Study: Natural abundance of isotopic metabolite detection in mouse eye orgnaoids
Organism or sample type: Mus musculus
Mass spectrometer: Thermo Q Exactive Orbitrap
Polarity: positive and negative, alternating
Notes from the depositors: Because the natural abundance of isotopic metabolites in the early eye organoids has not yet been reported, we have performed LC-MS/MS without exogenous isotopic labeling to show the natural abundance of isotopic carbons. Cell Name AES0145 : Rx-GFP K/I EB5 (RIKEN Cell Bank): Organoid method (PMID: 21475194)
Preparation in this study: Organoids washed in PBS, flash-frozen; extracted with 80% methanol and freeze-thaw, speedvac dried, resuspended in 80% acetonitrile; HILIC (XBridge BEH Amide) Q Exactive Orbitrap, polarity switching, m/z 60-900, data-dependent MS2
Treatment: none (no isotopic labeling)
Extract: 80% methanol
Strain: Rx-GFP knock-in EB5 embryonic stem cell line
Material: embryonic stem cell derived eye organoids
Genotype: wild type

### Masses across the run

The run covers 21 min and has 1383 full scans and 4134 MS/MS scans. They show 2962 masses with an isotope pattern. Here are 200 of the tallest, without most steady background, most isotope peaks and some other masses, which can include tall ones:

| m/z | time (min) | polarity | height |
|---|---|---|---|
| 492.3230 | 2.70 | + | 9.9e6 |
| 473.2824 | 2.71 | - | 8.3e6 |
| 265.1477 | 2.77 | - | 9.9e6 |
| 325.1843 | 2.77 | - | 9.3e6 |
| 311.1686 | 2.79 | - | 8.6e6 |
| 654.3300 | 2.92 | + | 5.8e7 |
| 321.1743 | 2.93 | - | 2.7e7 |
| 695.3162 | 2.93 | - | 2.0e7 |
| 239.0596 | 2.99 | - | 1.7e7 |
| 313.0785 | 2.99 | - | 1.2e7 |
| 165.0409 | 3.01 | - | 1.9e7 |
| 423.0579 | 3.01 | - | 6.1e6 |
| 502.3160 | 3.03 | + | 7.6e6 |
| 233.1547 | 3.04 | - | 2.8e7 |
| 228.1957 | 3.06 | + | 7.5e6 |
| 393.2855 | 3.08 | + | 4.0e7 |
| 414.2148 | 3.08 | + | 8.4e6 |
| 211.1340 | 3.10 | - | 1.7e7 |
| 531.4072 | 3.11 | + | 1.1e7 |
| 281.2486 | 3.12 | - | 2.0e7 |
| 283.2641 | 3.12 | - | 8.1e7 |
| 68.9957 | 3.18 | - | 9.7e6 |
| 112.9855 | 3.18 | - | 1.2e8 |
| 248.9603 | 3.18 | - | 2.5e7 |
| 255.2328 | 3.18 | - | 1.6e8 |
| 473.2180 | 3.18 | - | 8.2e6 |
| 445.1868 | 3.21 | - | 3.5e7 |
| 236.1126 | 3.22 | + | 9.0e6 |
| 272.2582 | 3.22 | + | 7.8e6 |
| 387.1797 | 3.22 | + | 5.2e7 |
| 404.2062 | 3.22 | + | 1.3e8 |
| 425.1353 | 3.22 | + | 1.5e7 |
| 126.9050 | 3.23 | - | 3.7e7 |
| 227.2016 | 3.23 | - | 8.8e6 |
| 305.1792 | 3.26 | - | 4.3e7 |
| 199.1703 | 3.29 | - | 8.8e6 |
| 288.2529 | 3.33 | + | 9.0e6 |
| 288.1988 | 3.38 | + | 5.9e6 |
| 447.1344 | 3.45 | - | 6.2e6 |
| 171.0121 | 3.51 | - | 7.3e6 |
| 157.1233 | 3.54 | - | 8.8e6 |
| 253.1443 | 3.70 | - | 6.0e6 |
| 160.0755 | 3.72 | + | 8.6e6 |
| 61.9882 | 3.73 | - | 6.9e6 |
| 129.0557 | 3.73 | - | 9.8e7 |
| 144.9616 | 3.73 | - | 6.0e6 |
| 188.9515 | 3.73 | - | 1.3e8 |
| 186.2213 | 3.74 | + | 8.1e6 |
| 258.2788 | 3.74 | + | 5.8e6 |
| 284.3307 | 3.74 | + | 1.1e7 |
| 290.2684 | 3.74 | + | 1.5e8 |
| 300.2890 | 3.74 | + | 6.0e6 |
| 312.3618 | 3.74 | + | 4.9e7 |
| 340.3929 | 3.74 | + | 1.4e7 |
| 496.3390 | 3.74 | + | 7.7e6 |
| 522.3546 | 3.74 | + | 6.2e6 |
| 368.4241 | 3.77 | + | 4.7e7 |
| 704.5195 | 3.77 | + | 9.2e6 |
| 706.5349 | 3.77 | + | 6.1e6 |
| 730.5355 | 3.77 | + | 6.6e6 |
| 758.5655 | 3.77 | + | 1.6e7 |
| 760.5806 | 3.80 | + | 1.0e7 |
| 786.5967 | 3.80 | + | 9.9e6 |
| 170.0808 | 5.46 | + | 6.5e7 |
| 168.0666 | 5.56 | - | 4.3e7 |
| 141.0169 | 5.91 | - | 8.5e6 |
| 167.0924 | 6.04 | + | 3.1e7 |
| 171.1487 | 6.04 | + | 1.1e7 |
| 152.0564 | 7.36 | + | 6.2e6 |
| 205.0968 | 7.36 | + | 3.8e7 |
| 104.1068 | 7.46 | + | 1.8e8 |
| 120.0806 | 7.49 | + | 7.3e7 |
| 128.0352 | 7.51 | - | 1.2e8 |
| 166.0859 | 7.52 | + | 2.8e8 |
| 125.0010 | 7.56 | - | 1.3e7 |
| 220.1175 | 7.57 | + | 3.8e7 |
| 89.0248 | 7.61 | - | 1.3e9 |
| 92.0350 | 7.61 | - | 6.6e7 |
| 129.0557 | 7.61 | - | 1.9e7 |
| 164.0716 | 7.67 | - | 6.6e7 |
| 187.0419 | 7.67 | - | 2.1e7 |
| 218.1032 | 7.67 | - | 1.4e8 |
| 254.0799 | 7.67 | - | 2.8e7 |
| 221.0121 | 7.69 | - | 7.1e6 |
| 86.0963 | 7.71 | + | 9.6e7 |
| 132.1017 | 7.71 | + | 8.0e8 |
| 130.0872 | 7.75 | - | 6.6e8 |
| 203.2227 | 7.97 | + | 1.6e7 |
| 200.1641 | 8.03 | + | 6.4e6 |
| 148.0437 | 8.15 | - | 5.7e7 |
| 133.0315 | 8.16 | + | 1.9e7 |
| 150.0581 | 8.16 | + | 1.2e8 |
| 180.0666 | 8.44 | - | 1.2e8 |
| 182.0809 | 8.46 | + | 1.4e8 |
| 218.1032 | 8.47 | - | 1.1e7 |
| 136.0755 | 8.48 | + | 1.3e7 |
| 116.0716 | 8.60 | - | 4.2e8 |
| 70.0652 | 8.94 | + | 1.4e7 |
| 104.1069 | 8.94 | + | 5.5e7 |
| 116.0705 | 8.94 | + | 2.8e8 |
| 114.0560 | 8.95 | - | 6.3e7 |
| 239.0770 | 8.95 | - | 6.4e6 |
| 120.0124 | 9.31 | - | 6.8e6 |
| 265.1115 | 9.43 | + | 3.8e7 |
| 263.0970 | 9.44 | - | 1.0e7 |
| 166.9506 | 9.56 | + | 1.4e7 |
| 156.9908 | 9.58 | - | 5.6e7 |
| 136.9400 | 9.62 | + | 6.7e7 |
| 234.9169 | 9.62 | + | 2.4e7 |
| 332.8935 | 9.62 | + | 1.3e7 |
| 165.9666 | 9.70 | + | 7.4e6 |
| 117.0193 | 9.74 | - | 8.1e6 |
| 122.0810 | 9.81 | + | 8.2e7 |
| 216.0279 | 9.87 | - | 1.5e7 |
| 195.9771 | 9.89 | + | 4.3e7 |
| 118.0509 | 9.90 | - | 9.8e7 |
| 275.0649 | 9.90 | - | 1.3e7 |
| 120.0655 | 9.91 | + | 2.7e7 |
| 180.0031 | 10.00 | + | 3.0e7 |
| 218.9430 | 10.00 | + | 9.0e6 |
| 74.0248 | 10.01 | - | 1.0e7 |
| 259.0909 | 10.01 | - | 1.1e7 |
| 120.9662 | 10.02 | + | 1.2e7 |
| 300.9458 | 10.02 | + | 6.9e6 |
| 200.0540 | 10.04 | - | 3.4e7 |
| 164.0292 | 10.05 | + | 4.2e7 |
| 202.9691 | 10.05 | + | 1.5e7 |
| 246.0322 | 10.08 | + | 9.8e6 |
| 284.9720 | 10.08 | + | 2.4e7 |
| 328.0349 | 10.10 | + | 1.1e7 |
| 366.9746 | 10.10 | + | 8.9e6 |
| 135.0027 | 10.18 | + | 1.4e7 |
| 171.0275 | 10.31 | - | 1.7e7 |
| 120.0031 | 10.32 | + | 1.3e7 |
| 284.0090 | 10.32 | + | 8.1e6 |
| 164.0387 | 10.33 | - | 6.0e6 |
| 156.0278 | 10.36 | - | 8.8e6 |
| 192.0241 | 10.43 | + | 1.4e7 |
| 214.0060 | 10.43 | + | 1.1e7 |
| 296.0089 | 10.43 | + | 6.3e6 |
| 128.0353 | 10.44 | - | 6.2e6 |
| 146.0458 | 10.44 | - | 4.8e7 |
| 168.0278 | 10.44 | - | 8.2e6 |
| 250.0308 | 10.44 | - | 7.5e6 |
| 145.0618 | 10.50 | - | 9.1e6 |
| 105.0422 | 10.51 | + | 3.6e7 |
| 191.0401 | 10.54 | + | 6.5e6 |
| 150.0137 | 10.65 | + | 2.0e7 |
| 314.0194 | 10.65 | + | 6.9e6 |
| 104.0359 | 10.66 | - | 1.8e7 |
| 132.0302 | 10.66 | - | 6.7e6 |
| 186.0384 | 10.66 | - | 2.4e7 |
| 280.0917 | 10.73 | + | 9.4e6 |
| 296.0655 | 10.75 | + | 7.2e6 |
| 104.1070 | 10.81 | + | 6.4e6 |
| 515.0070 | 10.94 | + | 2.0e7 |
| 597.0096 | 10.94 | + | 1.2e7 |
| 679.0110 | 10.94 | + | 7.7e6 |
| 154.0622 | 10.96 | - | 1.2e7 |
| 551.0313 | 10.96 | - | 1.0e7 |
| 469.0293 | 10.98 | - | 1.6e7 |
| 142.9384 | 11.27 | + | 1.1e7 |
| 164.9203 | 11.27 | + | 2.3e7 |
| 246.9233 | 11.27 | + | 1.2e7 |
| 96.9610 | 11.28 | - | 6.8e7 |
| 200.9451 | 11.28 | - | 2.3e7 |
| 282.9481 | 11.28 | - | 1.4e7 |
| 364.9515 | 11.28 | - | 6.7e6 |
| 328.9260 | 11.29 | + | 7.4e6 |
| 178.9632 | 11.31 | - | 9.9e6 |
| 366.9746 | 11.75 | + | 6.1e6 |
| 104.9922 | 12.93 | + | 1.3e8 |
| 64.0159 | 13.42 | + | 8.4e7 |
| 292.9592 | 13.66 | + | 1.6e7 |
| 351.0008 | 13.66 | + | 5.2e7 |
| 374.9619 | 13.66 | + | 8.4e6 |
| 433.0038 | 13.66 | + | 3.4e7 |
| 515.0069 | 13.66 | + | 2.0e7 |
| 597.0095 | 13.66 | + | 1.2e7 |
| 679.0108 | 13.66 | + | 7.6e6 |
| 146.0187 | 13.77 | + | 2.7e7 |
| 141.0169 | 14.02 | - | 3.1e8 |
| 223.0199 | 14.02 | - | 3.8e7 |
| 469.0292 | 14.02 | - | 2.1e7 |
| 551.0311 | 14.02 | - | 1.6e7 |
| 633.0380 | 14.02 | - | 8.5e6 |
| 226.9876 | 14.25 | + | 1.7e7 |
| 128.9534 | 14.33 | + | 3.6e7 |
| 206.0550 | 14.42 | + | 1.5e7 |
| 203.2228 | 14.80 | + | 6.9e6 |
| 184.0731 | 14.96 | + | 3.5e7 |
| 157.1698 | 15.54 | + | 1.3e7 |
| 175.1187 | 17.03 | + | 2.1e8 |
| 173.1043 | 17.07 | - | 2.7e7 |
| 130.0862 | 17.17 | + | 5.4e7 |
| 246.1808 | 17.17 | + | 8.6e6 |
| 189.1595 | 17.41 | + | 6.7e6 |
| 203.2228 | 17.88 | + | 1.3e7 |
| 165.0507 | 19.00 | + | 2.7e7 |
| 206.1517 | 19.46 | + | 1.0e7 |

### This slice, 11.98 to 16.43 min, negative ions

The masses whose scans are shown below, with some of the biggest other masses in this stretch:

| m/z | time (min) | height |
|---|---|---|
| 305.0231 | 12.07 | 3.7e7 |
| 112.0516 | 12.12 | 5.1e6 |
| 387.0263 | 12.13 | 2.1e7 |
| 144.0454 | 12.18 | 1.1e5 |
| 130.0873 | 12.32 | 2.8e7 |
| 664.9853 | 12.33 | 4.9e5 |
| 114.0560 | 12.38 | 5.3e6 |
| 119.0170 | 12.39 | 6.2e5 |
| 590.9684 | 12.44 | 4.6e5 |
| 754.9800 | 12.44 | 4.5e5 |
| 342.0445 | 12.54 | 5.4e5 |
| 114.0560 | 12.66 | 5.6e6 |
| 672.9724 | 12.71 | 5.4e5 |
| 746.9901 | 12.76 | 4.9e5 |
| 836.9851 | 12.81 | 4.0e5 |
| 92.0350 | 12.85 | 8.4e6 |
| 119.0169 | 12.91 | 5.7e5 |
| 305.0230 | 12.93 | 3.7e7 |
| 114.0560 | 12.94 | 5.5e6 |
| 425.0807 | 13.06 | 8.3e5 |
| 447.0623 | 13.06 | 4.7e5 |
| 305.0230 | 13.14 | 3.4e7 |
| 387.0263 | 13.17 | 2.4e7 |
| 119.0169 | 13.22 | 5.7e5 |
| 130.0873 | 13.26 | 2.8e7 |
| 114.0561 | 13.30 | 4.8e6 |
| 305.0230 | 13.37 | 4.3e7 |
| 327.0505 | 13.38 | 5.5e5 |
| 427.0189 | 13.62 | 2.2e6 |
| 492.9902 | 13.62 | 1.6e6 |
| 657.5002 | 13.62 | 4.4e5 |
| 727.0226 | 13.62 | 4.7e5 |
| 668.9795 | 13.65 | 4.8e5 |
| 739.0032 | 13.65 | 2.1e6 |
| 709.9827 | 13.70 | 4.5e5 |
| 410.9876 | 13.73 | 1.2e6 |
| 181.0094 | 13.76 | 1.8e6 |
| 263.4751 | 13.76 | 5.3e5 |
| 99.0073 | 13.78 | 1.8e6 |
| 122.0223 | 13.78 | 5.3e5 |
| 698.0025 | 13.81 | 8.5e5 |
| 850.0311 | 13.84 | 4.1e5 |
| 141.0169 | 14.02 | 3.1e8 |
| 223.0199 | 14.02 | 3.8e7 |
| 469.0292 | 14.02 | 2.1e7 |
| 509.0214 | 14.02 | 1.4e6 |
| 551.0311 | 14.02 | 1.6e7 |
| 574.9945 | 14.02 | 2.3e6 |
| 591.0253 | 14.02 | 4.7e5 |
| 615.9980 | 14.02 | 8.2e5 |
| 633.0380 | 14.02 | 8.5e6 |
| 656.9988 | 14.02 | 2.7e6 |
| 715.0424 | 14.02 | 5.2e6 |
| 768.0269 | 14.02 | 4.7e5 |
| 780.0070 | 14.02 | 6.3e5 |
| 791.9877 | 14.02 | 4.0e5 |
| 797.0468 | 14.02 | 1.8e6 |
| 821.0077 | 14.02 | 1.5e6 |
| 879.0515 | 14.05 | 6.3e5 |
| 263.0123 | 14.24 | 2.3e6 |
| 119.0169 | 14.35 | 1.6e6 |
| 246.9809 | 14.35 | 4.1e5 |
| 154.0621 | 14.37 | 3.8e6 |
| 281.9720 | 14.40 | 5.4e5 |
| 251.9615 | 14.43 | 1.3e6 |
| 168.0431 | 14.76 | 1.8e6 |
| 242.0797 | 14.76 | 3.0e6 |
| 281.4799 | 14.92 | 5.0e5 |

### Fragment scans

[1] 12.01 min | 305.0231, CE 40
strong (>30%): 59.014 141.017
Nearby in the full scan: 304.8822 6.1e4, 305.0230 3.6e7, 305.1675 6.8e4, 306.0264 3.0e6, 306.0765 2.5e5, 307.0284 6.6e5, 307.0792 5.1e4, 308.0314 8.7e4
Probably not a sample metabolite as such: salt cluster ion, C8H12O8Na3-.

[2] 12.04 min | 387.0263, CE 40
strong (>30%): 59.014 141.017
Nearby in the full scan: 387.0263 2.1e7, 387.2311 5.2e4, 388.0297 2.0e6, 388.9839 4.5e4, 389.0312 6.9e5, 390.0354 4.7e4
Probably not a sample metabolite as such: salt cluster ion, C10H15O10Na4-.

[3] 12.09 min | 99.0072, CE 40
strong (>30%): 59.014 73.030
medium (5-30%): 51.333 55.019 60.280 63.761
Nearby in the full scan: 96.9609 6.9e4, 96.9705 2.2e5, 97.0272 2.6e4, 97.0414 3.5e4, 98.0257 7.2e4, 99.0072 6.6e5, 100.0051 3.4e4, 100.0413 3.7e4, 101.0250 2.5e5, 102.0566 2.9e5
Tentative composition C4H3O3-. Much of the strong signal is not assigned to this ion.

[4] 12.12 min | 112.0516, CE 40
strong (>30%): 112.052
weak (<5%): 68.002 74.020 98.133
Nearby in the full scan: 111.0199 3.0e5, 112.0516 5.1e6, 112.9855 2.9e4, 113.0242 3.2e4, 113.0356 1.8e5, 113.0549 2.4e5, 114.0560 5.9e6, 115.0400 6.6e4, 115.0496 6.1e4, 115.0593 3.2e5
Ion C4H6N3O-, likely [M-H]- of C4H7N3O; structure open.

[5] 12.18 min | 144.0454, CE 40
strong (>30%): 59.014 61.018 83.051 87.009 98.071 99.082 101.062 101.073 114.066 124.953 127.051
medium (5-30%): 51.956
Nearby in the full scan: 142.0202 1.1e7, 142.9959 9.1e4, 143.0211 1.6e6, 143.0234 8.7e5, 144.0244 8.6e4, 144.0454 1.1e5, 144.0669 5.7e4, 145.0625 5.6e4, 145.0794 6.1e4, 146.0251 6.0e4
Tentative composition C9H6NO-. Much of the strong signal is not assigned to this ion. The spectrum may be mixed.

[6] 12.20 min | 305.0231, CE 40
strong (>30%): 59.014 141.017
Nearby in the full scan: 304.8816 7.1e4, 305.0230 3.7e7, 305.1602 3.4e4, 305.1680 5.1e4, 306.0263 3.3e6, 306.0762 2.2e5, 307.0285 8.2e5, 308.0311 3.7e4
Probably not a sample metabolite as such: salt cluster ion, C8H12O8Na3-.

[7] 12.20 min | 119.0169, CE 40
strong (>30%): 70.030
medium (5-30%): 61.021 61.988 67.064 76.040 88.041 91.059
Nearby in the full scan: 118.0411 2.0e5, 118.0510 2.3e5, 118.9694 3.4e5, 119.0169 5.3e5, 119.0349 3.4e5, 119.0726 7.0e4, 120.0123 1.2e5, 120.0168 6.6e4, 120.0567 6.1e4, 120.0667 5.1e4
No confident formula. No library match. The spectrum may be mixed.

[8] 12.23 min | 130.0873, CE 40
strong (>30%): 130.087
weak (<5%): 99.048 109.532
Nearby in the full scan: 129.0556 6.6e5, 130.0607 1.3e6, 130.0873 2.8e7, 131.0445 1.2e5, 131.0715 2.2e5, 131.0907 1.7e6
Tentative composition C6H12NO2-. This scan alone may not settle the call.

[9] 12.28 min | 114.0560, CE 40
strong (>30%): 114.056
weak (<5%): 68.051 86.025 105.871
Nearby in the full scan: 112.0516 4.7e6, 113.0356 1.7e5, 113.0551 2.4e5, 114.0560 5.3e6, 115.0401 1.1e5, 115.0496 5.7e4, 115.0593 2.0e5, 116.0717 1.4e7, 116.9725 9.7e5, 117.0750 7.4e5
Fragment formulas: 86.025 C3H4NO2-, 68.051 C4H6N-. Ion formula C5H8NO2-; adduct and structure open.

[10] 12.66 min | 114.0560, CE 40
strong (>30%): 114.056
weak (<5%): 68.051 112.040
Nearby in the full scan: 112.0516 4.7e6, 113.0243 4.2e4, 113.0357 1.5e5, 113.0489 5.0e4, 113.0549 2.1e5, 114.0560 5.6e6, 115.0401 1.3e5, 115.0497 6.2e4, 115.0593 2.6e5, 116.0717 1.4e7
Neutral losses: CH2O2 to 68.051. Ion formula C5H8NO2-; adduct and structure open.

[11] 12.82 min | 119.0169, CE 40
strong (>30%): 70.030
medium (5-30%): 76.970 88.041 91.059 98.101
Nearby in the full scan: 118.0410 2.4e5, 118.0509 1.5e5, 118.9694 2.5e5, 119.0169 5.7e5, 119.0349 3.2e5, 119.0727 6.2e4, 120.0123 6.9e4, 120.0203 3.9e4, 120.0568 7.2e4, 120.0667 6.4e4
Tentative composition C4H7O2S-. Much of the strong signal is not assigned to this ion. The spectrum may be mixed.

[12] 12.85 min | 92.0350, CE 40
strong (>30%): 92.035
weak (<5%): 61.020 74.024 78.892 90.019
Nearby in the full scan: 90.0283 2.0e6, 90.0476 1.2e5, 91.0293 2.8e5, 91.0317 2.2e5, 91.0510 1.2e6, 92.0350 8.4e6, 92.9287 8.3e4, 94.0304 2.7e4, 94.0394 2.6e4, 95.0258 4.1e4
Neutral losses: H2O to 74.024. Tentative composition C2H6NO3-.

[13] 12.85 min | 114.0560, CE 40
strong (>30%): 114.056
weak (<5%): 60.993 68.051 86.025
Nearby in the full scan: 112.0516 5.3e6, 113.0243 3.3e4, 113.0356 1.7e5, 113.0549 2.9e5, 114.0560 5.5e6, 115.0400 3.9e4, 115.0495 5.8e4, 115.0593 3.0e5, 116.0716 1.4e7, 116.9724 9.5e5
Peaks explained: 86.025 C3H4NO2-, 68.051 C4H6N-. Ion formula C5H8NO2-; adduct and structure open. Likely class: Carboxylic acids and derivatives.

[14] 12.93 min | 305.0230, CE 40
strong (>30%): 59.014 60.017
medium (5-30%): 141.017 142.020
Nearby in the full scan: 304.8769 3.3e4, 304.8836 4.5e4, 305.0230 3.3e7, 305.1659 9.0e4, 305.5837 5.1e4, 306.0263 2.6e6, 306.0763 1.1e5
Probably not a sample metabolite as such: salt cluster ion, C8H12O8Na3-.

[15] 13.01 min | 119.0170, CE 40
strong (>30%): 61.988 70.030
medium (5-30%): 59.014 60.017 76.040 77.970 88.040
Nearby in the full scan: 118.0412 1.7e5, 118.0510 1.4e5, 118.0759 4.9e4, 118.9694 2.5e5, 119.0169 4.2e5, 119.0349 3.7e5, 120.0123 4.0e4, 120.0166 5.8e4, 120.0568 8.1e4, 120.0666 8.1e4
Tentative composition C4H7O2S-. This spectrum alone may not be enough to confirm it. Much of the strong signal is not assigned to this ion. The spectrum may be mixed.

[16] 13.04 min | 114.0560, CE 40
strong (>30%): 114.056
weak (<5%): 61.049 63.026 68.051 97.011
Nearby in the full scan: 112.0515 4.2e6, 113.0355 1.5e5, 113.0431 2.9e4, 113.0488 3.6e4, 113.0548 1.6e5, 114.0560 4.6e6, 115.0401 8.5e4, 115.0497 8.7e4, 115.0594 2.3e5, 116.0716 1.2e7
Neutral losses: CH2O2 to 68.051. Ion formula C5H8NO2-; adduct and structure open.

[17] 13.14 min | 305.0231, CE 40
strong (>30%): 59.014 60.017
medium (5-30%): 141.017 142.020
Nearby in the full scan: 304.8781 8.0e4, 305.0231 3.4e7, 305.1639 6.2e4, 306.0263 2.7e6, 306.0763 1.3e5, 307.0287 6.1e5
Probably not a sample metabolite as such: salt cluster ion, C8H12O8Na3-.

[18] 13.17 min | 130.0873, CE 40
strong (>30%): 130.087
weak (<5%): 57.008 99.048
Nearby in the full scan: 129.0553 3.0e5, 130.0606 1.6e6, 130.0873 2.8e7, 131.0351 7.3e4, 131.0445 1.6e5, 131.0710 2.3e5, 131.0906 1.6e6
Ion formula C6H12NO2-; adduct and structure open. This scan alone may not settle the call.

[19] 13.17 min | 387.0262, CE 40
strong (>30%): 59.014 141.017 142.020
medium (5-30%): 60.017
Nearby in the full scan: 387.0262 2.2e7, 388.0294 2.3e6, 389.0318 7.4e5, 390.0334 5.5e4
Probably not a sample metabolite as such: salt cluster ion, C10H15O10Na4-.

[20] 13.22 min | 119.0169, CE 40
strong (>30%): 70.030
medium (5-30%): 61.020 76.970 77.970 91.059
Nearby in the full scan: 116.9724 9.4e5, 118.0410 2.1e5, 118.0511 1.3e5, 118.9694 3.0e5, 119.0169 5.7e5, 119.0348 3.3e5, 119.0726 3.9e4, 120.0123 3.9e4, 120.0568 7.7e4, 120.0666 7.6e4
No confident formula. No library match. The spectrum may be mixed.

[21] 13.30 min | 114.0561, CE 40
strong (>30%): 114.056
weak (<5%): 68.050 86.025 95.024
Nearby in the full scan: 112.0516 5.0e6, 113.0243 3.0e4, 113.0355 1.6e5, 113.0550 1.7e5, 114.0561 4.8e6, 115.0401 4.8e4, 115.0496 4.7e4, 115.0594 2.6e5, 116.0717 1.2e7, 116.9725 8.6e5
Assigned ions: 86.025 C3H4NO2-, 68.050 C4H6N-. Ion formula C5H8NO2-; adduct and structure open.

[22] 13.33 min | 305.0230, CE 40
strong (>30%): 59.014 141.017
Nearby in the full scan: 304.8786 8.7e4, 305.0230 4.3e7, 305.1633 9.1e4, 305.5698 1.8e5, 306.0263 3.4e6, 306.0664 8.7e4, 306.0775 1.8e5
Probably not a sample metabolite as such: salt cluster ion, C8H12O8Na3-.

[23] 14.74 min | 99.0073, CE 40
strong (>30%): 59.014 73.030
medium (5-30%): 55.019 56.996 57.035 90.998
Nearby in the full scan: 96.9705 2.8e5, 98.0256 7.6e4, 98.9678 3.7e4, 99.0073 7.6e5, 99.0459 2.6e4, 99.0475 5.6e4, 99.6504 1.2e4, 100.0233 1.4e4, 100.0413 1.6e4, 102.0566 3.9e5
Tentative composition C4H3O3-. Much of the strong signal is not assigned to this ion.

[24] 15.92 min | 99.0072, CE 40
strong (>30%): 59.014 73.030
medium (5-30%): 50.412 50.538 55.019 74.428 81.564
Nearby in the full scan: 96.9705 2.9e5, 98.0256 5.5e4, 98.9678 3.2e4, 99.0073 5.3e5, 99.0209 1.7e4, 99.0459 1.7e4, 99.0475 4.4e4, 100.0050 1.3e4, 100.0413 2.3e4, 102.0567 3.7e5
Tentative composition C4H3O3-. Much of the strong signal is not assigned to this ion.

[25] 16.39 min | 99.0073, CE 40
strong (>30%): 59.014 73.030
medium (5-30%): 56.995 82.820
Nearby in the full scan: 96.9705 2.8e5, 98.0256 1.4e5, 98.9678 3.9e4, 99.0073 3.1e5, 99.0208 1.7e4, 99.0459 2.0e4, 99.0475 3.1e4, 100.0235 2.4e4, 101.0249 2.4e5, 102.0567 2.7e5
Tentative composition C4H3O3-. Much of the strong signal is not assigned to this ion.

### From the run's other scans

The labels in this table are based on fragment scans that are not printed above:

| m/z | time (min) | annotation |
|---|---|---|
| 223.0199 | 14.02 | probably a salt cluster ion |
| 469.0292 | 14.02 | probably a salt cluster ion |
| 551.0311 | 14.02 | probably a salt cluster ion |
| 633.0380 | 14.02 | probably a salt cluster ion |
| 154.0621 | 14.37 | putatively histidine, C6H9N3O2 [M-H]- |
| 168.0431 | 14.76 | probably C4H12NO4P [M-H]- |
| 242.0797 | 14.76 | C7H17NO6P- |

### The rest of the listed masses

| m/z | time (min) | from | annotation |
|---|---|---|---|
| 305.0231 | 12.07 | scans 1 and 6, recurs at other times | probably a salt cluster ion (perhaps background, or a peak's tail) |
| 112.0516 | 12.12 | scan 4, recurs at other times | probably C4H7N3O [M-H]- (perhaps background, or a peak's tail) |
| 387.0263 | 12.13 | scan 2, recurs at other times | probably a salt cluster ion (perhaps background, or a peak's tail) |
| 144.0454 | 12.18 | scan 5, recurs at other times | tentatively C9H6NO- (the spectrum may be mixed) (perhaps background, or a peak's tail) |
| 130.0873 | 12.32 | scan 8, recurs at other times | tentatively C6H12NO2- (perhaps background, or a peak's tail) |
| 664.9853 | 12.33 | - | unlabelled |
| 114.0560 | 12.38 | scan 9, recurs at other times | C5H8NO2- (perhaps background, or a peak's tail) |
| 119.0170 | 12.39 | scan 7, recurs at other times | unlabelled (perhaps background, or a peak's tail) |
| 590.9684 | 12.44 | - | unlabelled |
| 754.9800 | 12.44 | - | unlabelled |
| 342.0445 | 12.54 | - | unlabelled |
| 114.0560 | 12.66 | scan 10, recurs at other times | probably C5H8NO2- (perhaps background, or a peak's tail) |
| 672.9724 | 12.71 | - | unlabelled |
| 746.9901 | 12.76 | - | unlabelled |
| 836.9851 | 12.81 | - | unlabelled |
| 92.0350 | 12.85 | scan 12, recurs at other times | tentatively C2H6NO3- (perhaps background, or a peak's tail) |
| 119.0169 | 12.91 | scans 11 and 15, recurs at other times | tentatively C4H7O2S- (the spectrum may be mixed) (perhaps background, or a peak's tail) |
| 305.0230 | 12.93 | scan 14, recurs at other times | probably a salt cluster ion (perhaps background, or a peak's tail) |
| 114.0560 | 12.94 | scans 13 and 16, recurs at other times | C5H8NO2- (perhaps background, or a peak's tail) |
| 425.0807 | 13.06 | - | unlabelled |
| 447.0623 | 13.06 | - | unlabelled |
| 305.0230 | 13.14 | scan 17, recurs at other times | probably a salt cluster ion (perhaps background, or a peak's tail) |
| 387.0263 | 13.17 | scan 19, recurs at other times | probably a salt cluster ion (perhaps background, or a peak's tail) |
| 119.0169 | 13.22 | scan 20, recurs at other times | unlabelled (perhaps background, or a peak's tail) |
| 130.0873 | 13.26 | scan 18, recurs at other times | probably C6H12NO2- (perhaps background, or a peak's tail) |
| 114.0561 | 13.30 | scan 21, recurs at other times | C5H8NO2- (perhaps background, or a peak's tail) |
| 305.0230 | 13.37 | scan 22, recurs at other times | probably a salt cluster ion (perhaps background, or a peak's tail) |
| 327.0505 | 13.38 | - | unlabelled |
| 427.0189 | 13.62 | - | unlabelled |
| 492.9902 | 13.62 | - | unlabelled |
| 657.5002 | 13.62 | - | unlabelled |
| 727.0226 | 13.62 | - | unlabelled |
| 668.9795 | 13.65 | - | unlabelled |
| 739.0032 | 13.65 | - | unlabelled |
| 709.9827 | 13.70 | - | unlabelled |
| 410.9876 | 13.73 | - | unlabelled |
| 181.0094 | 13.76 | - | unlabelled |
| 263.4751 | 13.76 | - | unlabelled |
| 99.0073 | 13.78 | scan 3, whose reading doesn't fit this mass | unlabelled |
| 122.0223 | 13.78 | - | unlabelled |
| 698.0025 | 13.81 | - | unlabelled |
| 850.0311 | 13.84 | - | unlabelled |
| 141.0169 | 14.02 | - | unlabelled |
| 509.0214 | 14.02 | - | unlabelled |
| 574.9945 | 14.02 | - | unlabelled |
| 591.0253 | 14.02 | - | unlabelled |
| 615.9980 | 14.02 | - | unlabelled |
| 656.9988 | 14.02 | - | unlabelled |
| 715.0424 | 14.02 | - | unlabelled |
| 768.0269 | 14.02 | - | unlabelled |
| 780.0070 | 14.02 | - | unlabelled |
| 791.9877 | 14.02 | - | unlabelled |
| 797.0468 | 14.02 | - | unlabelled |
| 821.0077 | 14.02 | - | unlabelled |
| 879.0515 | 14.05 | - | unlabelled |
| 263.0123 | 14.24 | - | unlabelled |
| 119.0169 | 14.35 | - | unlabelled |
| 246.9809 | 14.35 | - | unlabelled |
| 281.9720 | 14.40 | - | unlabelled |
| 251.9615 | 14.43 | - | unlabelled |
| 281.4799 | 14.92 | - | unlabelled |